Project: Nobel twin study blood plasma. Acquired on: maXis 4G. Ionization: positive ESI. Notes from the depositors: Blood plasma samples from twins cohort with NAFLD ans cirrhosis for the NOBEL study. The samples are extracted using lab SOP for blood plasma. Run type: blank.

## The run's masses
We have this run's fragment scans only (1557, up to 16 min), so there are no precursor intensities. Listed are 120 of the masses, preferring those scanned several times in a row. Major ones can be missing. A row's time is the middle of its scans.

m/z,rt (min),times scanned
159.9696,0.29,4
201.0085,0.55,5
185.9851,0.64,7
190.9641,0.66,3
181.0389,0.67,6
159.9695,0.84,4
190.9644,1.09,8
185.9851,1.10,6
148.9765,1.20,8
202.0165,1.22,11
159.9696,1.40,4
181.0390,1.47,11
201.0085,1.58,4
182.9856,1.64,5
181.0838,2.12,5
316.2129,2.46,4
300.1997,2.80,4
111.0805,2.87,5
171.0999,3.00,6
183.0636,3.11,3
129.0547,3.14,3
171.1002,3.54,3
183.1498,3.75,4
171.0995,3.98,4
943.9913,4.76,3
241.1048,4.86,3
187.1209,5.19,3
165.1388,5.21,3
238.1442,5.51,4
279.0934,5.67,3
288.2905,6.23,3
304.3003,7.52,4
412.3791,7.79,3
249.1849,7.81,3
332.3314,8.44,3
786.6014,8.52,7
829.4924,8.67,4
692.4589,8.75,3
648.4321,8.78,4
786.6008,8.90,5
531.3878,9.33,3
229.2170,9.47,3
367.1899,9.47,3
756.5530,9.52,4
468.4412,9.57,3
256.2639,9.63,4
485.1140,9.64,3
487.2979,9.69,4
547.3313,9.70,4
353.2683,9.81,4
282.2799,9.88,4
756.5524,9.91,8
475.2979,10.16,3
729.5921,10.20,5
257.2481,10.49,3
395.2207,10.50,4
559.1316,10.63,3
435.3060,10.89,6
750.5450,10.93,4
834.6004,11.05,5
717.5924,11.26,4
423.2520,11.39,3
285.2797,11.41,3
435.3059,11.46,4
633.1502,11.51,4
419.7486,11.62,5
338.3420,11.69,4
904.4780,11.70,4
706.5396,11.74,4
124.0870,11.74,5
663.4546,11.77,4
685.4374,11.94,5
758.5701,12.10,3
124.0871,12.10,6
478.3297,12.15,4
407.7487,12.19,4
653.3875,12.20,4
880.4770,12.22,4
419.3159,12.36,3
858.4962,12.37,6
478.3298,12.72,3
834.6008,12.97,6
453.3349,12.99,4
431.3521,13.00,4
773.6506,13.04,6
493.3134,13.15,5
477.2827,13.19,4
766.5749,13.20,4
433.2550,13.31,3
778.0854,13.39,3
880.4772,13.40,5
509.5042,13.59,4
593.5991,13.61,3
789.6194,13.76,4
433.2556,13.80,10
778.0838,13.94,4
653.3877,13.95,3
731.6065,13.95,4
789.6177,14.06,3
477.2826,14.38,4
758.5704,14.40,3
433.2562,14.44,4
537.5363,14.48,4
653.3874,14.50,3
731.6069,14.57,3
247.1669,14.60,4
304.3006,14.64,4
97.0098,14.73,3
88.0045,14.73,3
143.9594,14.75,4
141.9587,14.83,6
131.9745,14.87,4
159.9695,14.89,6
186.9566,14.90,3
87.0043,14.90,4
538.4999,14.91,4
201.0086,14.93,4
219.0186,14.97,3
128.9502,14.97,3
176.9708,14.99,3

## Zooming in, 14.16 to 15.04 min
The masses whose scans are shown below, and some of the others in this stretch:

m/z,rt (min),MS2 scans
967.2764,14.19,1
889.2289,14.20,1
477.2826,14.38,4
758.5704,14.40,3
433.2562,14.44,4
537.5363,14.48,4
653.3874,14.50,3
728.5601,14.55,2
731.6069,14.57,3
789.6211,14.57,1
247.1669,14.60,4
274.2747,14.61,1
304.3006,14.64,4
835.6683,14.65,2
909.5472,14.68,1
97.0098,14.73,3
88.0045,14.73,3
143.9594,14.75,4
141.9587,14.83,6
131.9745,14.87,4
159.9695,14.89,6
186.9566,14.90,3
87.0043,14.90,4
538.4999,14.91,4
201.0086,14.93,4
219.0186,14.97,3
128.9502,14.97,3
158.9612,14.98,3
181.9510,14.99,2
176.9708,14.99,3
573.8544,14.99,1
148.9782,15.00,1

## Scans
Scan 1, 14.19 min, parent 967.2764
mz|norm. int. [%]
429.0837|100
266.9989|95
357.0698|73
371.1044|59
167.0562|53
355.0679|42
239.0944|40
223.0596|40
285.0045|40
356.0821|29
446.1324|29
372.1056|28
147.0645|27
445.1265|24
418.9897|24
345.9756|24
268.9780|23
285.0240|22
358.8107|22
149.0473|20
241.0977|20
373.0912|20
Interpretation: Reads as siloxane background ion. This scan alone may not settle the call.

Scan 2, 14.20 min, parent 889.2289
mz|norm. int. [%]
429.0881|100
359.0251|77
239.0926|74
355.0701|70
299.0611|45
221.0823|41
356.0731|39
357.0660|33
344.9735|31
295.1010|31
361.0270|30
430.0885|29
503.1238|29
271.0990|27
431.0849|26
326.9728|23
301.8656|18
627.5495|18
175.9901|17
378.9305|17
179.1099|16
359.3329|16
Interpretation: Reads as siloxane background ion. This scan alone may not settle the call.

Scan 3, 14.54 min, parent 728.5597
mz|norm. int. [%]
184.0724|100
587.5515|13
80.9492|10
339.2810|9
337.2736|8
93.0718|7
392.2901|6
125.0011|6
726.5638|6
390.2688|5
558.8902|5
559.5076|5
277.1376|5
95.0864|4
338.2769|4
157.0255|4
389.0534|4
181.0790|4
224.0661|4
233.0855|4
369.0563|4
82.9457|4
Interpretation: Tentative composition C41H79NO7P+. Class: Glycerophospholipids.
Peak formulas, by exact mass: m/z 587.5515 C36H76O3P+; m/z 559.5076 C37H67O3+; m/z 392.2901 C20H43NO4P+; m/z 337.2736 C21H37O3+; m/z 184.0724 C5H15NO4P+; m/z 157.0255 C3H10O5P+; m/z 95.0864 C7H11+

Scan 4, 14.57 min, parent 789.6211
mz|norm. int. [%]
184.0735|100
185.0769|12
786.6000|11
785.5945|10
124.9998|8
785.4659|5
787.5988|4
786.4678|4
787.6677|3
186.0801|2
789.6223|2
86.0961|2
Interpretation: Tentatively the lipid PC 36:1 (C44H86NO8P, [M+H]+). The selected precursor is its M+1 isotope peak.

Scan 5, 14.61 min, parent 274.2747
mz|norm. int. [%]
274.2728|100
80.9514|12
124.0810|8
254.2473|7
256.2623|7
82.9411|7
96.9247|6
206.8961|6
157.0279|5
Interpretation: Tentative composition C16H36NO2+.

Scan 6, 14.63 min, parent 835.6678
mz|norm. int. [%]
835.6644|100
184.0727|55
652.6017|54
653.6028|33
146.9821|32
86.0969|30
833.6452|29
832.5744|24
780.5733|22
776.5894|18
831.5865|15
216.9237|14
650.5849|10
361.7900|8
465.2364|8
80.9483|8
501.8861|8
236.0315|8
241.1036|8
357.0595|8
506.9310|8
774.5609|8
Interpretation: Likely the lipid SM 44:5;O2 (C49H91N2O6P, [M+H]+).

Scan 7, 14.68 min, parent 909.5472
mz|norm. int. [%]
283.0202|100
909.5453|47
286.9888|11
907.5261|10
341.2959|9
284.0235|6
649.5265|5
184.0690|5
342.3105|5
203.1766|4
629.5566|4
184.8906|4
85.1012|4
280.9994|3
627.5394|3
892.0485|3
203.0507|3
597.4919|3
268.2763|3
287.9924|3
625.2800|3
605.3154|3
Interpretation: Ion C47H83NaO13P+, likely [M+Na]+ of C47H83O13P; structure open. Class: Glycerophospholipids.

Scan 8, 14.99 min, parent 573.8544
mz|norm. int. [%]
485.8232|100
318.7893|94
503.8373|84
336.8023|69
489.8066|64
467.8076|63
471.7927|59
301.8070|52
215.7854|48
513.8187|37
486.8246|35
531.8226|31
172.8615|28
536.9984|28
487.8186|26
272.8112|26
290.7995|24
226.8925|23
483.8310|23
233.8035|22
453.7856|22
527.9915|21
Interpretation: Reads as inorganic or metal-containing ion.

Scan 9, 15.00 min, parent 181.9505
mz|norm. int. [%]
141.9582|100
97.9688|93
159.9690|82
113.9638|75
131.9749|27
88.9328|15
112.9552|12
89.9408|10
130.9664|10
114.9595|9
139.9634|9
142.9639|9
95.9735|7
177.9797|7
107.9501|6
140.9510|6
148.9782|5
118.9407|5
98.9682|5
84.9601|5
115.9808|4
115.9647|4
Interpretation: Reads as inorganic or metal-containing ion.

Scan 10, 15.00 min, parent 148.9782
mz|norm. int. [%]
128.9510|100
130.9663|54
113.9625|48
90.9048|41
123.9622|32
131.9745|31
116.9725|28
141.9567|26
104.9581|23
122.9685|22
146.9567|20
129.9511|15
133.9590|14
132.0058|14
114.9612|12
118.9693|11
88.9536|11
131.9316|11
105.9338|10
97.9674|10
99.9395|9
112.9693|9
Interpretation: Reads as inorganic or metal-containing ion.

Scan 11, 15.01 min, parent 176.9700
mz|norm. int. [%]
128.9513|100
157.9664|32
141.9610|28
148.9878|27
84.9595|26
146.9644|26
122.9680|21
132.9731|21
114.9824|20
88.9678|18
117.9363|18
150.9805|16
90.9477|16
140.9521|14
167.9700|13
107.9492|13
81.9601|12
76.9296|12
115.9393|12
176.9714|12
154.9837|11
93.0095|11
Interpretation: Reads as inorganic or metal-containing ion.

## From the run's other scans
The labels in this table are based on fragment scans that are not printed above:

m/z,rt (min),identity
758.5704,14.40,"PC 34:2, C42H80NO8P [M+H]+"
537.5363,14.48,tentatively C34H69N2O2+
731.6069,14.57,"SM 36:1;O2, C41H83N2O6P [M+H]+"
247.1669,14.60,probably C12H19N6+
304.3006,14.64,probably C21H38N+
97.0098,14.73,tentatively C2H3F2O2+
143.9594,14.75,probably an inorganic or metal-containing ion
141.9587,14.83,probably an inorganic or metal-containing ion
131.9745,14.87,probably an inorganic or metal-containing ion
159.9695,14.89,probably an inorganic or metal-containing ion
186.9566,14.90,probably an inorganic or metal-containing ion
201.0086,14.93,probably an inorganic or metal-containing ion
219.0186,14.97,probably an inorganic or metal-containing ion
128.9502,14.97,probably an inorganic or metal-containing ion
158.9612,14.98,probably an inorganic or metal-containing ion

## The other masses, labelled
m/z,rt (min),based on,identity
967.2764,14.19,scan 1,probably a siloxane background ion
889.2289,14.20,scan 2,probably a siloxane background ion
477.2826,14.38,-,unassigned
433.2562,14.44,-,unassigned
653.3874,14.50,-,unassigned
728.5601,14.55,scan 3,tentatively C41H79NO7P+
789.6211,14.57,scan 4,perhaps an isotope peak of C44H87NO8P+
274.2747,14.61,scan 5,tentatively C16H36NO2+
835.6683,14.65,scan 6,"likely SM 44:5;O2, C49H91N2O6P [M+H]+"
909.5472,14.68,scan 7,probably C47H83O13P [M+Na]+
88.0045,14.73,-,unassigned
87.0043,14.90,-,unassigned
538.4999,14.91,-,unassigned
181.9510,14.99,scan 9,probably an inorganic or metal-containing ion
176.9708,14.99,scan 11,probably an inorganic or metal-containing ion
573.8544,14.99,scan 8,probably an inorganic or metal-containing ion
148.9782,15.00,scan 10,probably an inorganic or metal-containing ion